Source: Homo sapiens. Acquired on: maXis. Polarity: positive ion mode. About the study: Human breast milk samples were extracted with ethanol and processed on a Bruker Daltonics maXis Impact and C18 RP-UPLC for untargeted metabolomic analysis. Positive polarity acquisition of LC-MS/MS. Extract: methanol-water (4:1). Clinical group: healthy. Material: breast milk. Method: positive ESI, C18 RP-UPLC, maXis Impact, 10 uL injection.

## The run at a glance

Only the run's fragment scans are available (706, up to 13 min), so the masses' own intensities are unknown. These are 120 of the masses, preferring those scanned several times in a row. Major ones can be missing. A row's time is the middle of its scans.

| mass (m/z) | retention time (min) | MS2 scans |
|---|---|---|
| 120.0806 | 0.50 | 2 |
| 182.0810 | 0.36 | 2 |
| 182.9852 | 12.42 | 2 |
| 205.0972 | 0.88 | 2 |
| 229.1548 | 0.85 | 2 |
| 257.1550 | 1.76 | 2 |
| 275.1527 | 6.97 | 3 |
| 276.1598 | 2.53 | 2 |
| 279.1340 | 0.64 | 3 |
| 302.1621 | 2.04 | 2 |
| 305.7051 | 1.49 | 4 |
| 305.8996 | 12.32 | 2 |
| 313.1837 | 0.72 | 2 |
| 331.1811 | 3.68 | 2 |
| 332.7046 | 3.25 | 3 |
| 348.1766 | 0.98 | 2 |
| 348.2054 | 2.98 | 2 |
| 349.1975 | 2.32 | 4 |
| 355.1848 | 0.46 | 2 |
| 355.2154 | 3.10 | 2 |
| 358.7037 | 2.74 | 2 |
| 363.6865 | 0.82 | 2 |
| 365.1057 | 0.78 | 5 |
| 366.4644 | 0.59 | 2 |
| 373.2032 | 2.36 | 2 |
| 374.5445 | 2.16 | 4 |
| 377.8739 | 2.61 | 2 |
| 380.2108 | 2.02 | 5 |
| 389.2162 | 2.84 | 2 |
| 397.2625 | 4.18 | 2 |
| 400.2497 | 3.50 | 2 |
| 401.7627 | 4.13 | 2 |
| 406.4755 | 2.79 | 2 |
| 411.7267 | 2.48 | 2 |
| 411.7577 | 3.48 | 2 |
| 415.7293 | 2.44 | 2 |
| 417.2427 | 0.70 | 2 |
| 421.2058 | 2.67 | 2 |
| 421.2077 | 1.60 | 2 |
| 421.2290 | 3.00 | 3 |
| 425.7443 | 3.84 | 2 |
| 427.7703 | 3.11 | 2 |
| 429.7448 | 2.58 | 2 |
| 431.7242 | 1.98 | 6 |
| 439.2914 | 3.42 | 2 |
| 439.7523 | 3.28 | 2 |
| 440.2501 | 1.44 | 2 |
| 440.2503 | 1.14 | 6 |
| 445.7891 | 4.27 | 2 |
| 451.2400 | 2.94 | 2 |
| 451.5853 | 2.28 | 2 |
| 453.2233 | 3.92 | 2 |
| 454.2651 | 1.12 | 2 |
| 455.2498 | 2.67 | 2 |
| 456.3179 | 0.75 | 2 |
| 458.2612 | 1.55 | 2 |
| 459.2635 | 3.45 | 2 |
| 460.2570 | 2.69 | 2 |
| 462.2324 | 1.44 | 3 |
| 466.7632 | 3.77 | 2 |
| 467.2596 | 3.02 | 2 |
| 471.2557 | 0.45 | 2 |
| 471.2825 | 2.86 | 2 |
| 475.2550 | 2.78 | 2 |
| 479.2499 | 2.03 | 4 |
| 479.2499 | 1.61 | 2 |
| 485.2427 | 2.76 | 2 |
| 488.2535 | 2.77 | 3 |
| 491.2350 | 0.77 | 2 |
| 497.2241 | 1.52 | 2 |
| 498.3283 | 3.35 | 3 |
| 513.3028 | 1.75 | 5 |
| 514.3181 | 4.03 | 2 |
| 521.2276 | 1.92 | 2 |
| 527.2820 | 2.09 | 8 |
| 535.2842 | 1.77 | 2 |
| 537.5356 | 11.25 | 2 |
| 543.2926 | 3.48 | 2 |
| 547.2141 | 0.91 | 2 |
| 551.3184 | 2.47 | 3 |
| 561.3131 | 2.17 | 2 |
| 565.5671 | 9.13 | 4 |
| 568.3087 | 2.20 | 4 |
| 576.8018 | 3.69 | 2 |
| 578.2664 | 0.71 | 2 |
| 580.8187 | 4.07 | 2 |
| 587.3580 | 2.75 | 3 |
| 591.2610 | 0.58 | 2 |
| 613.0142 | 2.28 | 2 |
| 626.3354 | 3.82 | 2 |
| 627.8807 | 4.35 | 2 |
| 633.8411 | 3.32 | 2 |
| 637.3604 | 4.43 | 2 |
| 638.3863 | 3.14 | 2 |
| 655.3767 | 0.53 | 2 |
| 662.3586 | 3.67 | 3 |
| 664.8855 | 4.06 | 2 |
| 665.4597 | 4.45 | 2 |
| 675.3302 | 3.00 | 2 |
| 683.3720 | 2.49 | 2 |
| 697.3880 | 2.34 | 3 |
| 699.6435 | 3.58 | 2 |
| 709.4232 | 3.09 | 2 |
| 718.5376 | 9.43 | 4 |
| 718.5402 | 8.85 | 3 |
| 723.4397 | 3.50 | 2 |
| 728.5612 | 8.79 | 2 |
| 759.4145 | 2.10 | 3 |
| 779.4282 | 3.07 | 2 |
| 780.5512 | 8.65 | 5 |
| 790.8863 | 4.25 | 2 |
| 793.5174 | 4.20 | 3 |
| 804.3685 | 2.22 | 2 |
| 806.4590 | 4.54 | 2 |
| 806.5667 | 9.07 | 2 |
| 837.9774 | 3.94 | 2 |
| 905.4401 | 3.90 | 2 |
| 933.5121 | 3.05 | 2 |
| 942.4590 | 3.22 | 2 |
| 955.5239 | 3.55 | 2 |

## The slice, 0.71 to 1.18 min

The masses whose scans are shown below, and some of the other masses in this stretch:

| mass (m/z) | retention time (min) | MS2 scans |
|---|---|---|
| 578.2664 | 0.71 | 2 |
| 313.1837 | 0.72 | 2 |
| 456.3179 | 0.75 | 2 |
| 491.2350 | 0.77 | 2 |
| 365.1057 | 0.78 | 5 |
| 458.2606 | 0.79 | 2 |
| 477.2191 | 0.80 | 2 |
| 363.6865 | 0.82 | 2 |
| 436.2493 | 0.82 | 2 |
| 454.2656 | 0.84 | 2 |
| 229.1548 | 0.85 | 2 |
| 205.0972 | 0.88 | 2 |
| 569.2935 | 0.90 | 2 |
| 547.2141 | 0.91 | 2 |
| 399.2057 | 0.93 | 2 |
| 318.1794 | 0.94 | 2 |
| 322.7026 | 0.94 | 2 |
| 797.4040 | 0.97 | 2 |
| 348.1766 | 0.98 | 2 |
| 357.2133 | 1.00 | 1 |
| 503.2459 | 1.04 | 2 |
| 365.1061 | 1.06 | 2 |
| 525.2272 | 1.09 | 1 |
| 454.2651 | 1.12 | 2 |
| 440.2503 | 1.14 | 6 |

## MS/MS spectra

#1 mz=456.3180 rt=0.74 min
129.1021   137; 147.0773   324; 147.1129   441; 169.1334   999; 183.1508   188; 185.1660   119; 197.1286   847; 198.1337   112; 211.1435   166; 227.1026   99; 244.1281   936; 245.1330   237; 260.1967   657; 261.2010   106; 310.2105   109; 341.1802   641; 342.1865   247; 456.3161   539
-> Best ion formula, uncertain: C22H42N5O5+. Estimated probability 0.80. Class: Polypeptides.
Assigned peaks: m/z 129.1021 C6H13N2O+; m/z 147.0773 C5H11N2O3+; m/z 147.1129 C6H15N2O2+; m/z 169.1334 C9H17N2O+; m/z 197.1286 C10H17N2O2+; m/z 211.1435 C11H19N2O2+; m/z 227.1026 C10H15N2O4+; m/z 244.1281 C10H18N3O4+; m/z 260.1967 C12H26N3O3+; m/z 341.1802 C15H25N4O5+; m/z 456.3161 C22H42N5O5+ precursor

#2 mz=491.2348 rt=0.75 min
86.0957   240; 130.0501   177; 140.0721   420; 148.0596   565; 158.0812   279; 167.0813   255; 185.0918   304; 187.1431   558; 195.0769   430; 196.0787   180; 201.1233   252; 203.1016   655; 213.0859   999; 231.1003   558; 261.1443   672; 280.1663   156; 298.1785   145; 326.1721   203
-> Ion C20H35N4O10+, likely [M+H]+ of C20H34N4O10; structure open. Estimated probability 0.93. Class: Polypeptides.
Assigned peaks: m/z 86.0957 C5H12N+; m/z 130.0501 C5H8NO3+; m/z 148.0596 C5H10NO4+; m/z 158.0812 C7H12NO3+; m/z 167.0813 C8H11N2O2+; m/z 185.0918 C8H13N2O3+; m/z 187.1431 C9H19N2O2+; m/z 195.0769 C9H11N2O3+; m/z 201.1233 C9H17N2O3+; m/z 203.1016 C8H15N2O4+; m/z 213.0859 C9H13N2O4+; m/z 231.1003 C12H13N3O2+•; m/z 261.1443 C11H21N2O5+; m/z 280.1663 C14H22N3O3+; m/z 326.1721 C15H24N3O5+

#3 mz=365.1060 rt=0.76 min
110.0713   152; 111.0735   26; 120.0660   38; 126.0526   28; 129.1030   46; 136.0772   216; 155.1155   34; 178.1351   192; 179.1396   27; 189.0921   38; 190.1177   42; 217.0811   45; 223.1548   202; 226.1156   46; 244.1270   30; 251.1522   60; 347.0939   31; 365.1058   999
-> By mass alone: 129.1030 C6H13N2O+, 120.0660 C4H10NO3+.

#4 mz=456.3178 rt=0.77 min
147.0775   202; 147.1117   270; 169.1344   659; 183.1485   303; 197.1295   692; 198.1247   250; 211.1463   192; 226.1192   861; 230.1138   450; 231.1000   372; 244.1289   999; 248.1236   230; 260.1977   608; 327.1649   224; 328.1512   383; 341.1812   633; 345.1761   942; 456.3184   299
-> Best ion formula, uncertain: C22H42N5O5+. This scan alone may not settle the call. Estimated probability 0.79.
Assigned peaks: m/z 169.1344 C9H17N2O+; m/z 183.1485 C10H19N2O+; m/z 197.1295 C10H17N2O2+; m/z 230.1138 C9H16N3O4+; m/z 231.1000 C12H13N3O2+•; m/z 244.1289 C10H18N3O4+; m/z 248.1236 C9H18N3O5+; m/z 260.1977 C12H26N3O3+; m/z 327.1649 C14H23N4O5+; m/z 341.1812 C15H25N4O5+; m/z 456.3184 C22H42N5O5+ precursor

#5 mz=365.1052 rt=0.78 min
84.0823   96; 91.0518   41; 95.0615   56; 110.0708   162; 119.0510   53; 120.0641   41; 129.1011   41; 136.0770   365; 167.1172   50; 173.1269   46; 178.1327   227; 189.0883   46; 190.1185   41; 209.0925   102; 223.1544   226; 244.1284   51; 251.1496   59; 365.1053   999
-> By mass alone: 110.0708 C5H8N3+.

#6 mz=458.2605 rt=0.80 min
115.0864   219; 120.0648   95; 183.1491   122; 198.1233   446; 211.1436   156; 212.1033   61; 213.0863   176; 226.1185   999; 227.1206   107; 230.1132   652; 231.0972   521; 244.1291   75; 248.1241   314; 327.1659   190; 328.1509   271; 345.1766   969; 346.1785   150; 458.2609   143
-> Ion C20H36N5O7+, likely [M+H]+ of C20H35N5O7; structure open. Estimated probability 1.00. Class: Polypeptides.
Assigned peaks: m/z 115.0864 C5H11N2O+; m/z 120.0648 C4H10NO3+; m/z 183.1491 C10H19N2O+; m/z 198.1233 C9H16N3O2+; m/z 211.1436 C11H19N2O2+; m/z 212.1033 C9H14N3O3+; m/z 213.0863 C9H13N2O4+; m/z 230.1132 C9H16N3O4+; m/z 231.0972 C9H15N2O5+; m/z 244.1291 C10H18N3O4+; m/z 248.1241 C9H18N3O5+; m/z 327.1659 C14H23N4O5+; m/z 328.1509 C14H22N3O6+; m/z 345.1766 C14H25N4O6+; m/z 458.2609 C20H36N5O7+ precursor
Possible structures for C20H35N5O7 [M+H]+ (probability): 0.08 CCC(C)C(N)C(=O)N1CCCC1C(=O)NC(CCC(N)=O)C(=O)NC(C(=O)O)C(C)O (in silico); 0.04 CC(C)CC(N)C(=O)N1CCCC1C(=O)NC(CCC(N)=O)C(=O)NC(C(=O)O)C(C)O (in silico); 0.88 something else

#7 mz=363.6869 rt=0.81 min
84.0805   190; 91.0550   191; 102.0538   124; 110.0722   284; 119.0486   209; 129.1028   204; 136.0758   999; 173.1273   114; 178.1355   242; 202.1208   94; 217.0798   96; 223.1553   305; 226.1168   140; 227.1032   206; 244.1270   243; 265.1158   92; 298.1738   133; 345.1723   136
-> By mass alone: 136.0758 C8H10NO+, 129.1028 C6H13N2O+, 91.0550 C7H7+, 84.0805 C5H10N+.

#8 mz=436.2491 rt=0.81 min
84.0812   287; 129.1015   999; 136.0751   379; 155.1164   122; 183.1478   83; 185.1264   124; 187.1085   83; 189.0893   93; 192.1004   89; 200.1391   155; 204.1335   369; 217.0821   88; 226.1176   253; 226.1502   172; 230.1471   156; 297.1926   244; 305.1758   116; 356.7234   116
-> By mass alone: 84.0812 C5H10N+.

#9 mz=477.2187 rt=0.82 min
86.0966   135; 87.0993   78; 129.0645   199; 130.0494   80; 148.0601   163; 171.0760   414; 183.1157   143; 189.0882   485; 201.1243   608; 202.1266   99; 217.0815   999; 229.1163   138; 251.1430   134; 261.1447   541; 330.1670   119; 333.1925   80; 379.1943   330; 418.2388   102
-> Ion C19H33N4O10+, likely [M+H]+ of C19H32N4O10; structure open. Estimated probability 0.94. Class: Polypeptides.
Assigned peaks: m/z 86.0966 C5H12N+; m/z 130.0494 C5H8NO3+; m/z 148.0601 C5H10NO4+; m/z 171.0760 C7H11N2O3+; m/z 201.1243 C9H17N2O3+; m/z 217.0815 C8H13N2O5+; m/z 261.1447 C11H21N2O5+; m/z 330.1670 C14H24N3O6+

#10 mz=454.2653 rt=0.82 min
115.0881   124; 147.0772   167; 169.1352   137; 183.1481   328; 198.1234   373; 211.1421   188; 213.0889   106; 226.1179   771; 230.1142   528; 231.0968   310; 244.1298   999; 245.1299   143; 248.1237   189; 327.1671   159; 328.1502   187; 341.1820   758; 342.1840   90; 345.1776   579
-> Ion C21H36N5O6+, likely [M+H]+ of C21H35N5O6; structure open. Estimated probability 0.81.
Assigned peaks: m/z 147.0772 C5H11N2O3+; m/z 198.1234 C9H16N3O2+; m/z 211.1421 C9H17N5O+•; m/z 213.0889 C12H11N3O+•; m/z 230.1142 C9H16N3O4+; m/z 231.0968 C9H15N2O5+; m/z 244.1298 C10H18N3O4+; m/z 248.1237 C9H18N3O5+; m/z 327.1671 C14H23N4O5+; m/z 328.1502 C14H22N3O6+; m/z 341.1820 C15H25N4O5+; m/z 345.1776 C14H25N4O6+

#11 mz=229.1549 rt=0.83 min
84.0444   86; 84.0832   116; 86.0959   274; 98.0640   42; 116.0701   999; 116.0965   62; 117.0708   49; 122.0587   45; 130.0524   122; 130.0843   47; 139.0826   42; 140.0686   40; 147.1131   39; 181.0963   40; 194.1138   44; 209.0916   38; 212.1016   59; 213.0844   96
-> Ion C11H21N2O3+, likely [M+H]+ of C11H20N2O3; structure open. Estimated probability 0.89. Class: Carboxylic acids and derivatives.
Assigned peaks: m/z 84.0444 C4H6NO+; m/z 86.0959 C5H12N+; m/z 116.0701 C5H10NO2+

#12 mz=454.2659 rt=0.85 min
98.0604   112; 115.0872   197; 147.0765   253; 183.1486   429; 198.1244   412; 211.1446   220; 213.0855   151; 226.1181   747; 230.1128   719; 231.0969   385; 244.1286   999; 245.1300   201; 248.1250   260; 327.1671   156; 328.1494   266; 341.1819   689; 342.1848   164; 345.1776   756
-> Ion C21H36N5O6+, likely [M+H]+ of C21H35N5O6; structure open. Estimated probability 0.82.
Assigned peaks: m/z 98.0604 C5H8NO+; m/z 115.0872 C5H11N2O+; m/z 147.0765 C5H11N2O3+; m/z 183.1486 C10H19N2O+; m/z 198.1244 C9H16N3O2+; m/z 211.1446 C11H19N2O2+; m/z 213.0855 C7H11N5O3+•; m/z 230.1128 C9H16N3O4+; m/z 231.0969 C9H15N2O5+; m/z 244.1286 C10H18N3O4+; m/z 248.1250 C9H18N3O5+; m/z 327.1671 C14H23N4O5+; m/z 328.1494 C14H22N3O6+; m/z 341.1819 C15H25N4O5+; m/z 345.1776 C14H25N4O6+

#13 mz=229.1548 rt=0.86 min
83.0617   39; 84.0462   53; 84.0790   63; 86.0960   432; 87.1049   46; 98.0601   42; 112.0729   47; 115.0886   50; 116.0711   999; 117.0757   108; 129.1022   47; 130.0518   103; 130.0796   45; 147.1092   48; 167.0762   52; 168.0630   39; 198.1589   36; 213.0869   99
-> Ion C11H21N2O3+, likely [M+H]+ of C11H20N2O3; structure open. Estimated probability 0.97. Class: Carboxylic acids and derivatives.
Assigned peaks: m/z 86.0960 C5H12N+; m/z 98.0601 C5H8NO+; m/z 116.0711 C5H10NO2+; m/z 129.1022 C6H13N2O+

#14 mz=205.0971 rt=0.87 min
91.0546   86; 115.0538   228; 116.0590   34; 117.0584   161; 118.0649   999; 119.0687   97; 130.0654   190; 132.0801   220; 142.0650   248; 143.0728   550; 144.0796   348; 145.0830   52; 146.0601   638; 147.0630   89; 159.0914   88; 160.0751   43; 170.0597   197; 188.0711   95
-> [M+H]+, C11H12N2O2, c1[nH]c2ccccc2c1CC(N)C(=O)O, Tryptophan [level 2] Stereochemistry is not determined. Belongs to Organoheterocyclic compounds / Indoles and derivatives.
Assigned peaks: m/z 91.0546 C7H7+; m/z 115.0538 C9H7+ loss of C2H6N2O2; m/z 118.0649 C8H8N+ (piece *c1c[nH]c2ccccc12); m/z 130.0654 C9H8N+ indolylmethyl (quinolinium); m/z 132.0801 C9H10N+ (piece *Cc1c[nH]c2ccccc12); m/z 142.0650 C10H8N+ loss of CH5NO2; m/z 143.0728 C10H9N+•; m/z 146.0601 C9H8NO+ loss of C2H5NO; m/z 159.0914 C10H11N2+ tryptophan immonium; m/z 170.0597 C11H8NO+ loss of H2O + NH3; m/z 188.0711 C11H10NO2+ loss of NH3

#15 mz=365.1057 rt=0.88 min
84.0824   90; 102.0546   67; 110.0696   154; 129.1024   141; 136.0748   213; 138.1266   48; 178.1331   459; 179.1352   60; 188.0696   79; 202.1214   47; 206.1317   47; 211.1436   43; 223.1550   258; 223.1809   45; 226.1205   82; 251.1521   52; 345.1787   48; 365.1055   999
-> By mass alone: 129.1024 C6H13N2O+, 102.0546 C4H8NO2+.

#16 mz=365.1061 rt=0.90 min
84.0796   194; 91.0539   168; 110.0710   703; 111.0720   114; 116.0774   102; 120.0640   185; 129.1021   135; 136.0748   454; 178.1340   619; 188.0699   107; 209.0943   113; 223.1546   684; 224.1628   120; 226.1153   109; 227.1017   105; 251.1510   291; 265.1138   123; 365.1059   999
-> By mass alone: 110.0710 C5H8N3+, 91.0539 C7H7+.

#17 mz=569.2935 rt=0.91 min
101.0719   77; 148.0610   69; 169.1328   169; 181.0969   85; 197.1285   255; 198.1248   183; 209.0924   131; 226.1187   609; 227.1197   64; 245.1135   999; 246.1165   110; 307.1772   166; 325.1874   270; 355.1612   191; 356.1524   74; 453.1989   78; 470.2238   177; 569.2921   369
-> Ion C25H41N6O9+, likely [M+H]+ of C25H40N6O9; structure open. Estimated probability 0.99. Class: Peptidomimetics.
Assigned peaks: m/z 101.0719 C4H9N2O+; m/z 169.1328 C9H17N2O+; m/z 181.0969 C9H13N2O2+; m/z 197.1285 C10H17N2O2+; m/z 209.0924 C10H13N2O3+; m/z 307.1772 C15H23N4O3+; m/z 325.1874 C15H25N4O4+; m/z 355.1612 C15H23N4O6+; m/z 453.1989 C20H29N4O8+; m/z 470.2238 C20H32N5O8+ loss of C5H9NO; m/z 569.2921 C25H41N6O9+ precursor

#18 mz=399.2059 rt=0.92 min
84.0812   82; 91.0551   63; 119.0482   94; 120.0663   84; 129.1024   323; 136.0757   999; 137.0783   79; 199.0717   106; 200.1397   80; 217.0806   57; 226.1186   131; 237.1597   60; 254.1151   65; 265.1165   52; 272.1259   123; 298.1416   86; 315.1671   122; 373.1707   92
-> By mass alone: 136.0757 C8H10NO+, 129.1024 C6H13N2O+, 120.0663 C4H10NO3+, 91.0551 C7H7+, 84.0812 C5H10N+.

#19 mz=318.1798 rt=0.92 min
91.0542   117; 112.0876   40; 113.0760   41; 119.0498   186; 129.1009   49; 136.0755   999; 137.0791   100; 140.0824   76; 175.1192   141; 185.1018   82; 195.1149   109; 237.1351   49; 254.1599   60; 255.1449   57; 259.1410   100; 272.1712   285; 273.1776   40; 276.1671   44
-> By mass alone: 91.0542 C7H7+. Ranked ion formulas (unconfirmed): C17H24N3O3+, score 0.25.

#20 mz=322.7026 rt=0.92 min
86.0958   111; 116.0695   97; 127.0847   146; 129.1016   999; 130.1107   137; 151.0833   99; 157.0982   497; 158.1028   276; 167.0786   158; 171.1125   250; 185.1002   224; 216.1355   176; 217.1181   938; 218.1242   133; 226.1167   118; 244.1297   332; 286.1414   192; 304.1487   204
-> By mass alone: 86.0958 C5H12N+.

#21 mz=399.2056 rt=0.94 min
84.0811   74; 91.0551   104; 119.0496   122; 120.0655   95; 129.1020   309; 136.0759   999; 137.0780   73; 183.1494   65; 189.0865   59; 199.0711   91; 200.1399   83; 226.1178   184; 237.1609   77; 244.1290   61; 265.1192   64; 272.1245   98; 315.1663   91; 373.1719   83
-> By mass alone: 136.0759 C8H10NO+, 120.0655 C4H10NO3+, 84.0811 C5H10N+.

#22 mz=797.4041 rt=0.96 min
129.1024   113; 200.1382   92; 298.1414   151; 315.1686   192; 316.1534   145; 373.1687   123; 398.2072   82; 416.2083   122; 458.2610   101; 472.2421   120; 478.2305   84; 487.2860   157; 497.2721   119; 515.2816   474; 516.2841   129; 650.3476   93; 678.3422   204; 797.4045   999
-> By mass alone: 129.1024 C6H13N2O+.

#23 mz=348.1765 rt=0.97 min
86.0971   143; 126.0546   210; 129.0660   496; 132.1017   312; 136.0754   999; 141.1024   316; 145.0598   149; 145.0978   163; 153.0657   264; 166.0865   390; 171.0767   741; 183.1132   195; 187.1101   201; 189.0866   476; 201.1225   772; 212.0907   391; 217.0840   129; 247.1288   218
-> Ion C14H26N3O7+, likely [M+H]+ of C14H25N3O7; structure open. Estimated probability 0.99.
Assigned peaks: m/z 86.0971 C5H12N+; m/z 126.0546 C6H8NO2+; m/z 129.0660 C5H9N2O2+; m/z 132.1017 C6H14NO2+; m/z 136.0754 C8H10NO+; m/z 141.1024 C7H13N2O+; m/z 145.0598 C5H9N2O3+; m/z 145.0978 C6H13N2O2+; m/z 153.0657 C7H9N2O2+; m/z 166.0865 C9H12NO2+; m/z 171.0767 C7H11N2O3+; m/z 183.1132 C9H15N2O2+; m/z 187.1101 C11H13N3+•; m/z 189.0866 C7H13N2O4+; m/z 201.1225 C9H17N2O3+; m/z 212.0907 C10H14NO4+; m/z 217.0840 C11H11N3O2+•; m/z 247.1288 C10H19N2O5+

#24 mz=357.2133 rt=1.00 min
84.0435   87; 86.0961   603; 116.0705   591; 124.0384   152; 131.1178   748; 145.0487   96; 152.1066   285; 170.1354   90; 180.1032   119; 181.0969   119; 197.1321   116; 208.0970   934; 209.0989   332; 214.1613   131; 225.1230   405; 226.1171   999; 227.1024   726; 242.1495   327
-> Ion C16H29N4O5+, likely [M+H]+ of C16H28N4O5; structure open. Estimated probability 0.94. Class: Carboxylic acids and derivatives.
Assigned peaks: m/z 84.0435 C4H6NO+; m/z 86.0961 C5H12N+; m/z 116.0705 C5H10NO2+; m/z 124.0384 C6H6NO2+; m/z 131.1178 C6H15N2O+; m/z 145.0487 C6H9O4+; m/z 152.1066 C9H14NO+; m/z 181.0969 C9H13N2O2+; m/z 208.0970 C11H14NO3+; m/z 225.1230 C11H17N2O3+; m/z 227.1024 C10H15N2O4+; m/z 242.1495 C11H20N3O3+

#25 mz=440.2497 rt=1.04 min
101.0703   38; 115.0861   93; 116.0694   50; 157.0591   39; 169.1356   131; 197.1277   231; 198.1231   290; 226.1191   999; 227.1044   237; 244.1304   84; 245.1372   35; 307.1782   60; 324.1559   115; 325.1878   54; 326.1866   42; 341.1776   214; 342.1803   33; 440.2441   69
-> Ion C20H34N5O6+, likely [M+H]+ of C20H33N5O6; structure open. Estimated probability 0.98. Class: Carboxylic acids and derivatives.
Assigned peaks: m/z 115.0861 C5H11N2O+; m/z 197.1277 C10H17N2O2+; m/z 198.1231 C9H16N3O2+; m/z 227.1044 C13H13N3O+•; m/z 324.1559 C15H22N3O5+; m/z 325.1878 C15H25N4O4+; m/z 326.1866 C19H24N3O2+
Possible structures for C20H33N5O6 [M+H]+ (probability): 0.22 CC(C)C(N)C(=O)N1CCCC1C(=O)NC(CCC(N)=O)C(=O)N1CCCC1C(=O)O (in silico); 0.78 something else

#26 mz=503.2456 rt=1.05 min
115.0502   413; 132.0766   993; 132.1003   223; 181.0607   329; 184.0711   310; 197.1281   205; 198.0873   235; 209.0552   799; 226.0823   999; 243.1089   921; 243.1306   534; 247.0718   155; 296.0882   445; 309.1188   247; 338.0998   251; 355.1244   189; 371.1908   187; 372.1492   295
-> By mass alone: 115.0502 C4H7N2O2+.

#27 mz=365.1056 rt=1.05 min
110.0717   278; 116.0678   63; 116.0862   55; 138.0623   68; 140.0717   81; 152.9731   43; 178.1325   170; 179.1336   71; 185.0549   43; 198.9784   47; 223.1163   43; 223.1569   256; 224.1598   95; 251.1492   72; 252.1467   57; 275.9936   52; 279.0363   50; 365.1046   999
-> No confident match or formula.

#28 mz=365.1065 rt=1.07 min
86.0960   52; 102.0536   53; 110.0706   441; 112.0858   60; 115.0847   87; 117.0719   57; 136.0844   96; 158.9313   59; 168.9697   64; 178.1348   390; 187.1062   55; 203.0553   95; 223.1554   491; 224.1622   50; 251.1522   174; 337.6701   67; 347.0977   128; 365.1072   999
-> By mass alone: 110.0706 C5H8N3+, 86.0960 C5H12N+.

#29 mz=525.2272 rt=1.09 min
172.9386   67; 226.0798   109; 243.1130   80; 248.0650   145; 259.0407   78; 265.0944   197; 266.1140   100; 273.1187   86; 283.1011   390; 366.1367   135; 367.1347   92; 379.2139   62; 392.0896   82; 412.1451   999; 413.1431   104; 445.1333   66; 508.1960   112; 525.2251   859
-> Ion C20H34N6NaO9+, likely [M+Na]+ of C20H34N6O9; structure open. This ion alone may not settle the call. Estimated probability 0.86.
Assigned peaks: m/z 226.0798 C7H13N3NaO4+; m/z 243.1130 C14H15N2O2+; m/z 366.1367 C13H21N5NaO6+; m/z 525.2251 C20H34N6NaO9+ precursor

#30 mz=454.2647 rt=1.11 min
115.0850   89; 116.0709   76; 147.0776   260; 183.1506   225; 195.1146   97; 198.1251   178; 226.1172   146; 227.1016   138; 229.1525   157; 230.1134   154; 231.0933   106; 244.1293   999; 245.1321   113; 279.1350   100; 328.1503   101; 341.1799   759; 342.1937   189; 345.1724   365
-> Ion C21H36N5O6+, likely [M+H]+ of C21H35N5O6; structure open. Estimated probability 0.78.
Assigned peaks: m/z 116.0709 C5H10NO2+; m/z 227.1016 C10H15N2O4+; m/z 230.1134 C9H16N3O4+; m/z 244.1293 C10H18N3O4+; m/z 279.1350 C14H19N2O4+; m/z 328.1503 C14H22N3O6+

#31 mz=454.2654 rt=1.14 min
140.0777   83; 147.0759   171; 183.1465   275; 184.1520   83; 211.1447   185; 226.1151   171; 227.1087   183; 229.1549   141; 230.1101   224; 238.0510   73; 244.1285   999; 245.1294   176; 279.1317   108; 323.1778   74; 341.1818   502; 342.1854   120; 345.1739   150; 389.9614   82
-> Best ion formula, uncertain: C21H36N5O6+. Estimated probability 0.76.
Assigned peaks: m/z 147.0759 C5H11N2O3+; m/z 211.1447 C11H19N2O2+; m/z 229.1549 C11H21N2O3+; m/z 238.0510 C14H8NO3+; m/z 244.1285 C10H18N3O4+; m/z 279.1317 C12H17N5O3+•; m/z 341.1818 C15H25N4O5+

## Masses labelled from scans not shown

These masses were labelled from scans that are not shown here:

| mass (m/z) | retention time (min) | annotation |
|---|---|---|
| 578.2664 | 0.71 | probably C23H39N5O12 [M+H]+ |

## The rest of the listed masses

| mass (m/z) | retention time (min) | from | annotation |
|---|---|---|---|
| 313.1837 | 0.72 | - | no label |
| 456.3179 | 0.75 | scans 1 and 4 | tentatively C22H42N5O5+ |
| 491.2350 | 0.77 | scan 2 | probably C20H34N4O10 [M+H]+ |
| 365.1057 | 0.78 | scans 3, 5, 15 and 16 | no label |
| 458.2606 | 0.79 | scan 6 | probably C20H35N5O7 [M+H]+ |
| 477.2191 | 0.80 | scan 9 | probably C19H32N4O10 [M+H]+ |
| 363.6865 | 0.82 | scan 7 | no label |
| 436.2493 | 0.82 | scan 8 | no label |
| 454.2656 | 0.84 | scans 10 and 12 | probably C21H35N5O6 [M+H]+ |
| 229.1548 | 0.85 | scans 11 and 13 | probably C11H20N2O3 [M+H]+ |
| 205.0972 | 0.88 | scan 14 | putatively Tryptophan, C11H12N2O2 [M+H]+ |
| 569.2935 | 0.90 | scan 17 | probably C25H40N6O9 [M+H]+ |
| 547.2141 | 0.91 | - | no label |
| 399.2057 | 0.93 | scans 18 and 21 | no label |
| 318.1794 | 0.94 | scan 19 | no label |
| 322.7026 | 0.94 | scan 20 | no label |
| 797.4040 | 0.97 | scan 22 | no label |
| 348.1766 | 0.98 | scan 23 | probably C14H25N3O7 [M+H]+ |
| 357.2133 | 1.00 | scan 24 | probably C16H28N4O5 [M+H]+ |
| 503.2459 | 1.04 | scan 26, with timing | probably [M+H]+ of the molecule that gives 525.2272 (C20H34N6O9) |
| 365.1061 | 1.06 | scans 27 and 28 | no label |
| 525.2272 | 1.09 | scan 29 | probably C20H34N6O9 [M+Na]+ |
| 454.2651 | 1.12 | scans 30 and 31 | probably C21H35N5O6 [M+H]+ |
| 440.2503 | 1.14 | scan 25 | probably C20H33N5O6 [M+H]+ |

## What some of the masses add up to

- At 1.09 min, 2 masses probably come from one molecule, C20H34N6O9: 525.2272 [M+Na]+ and 503.2459 [M+H]+.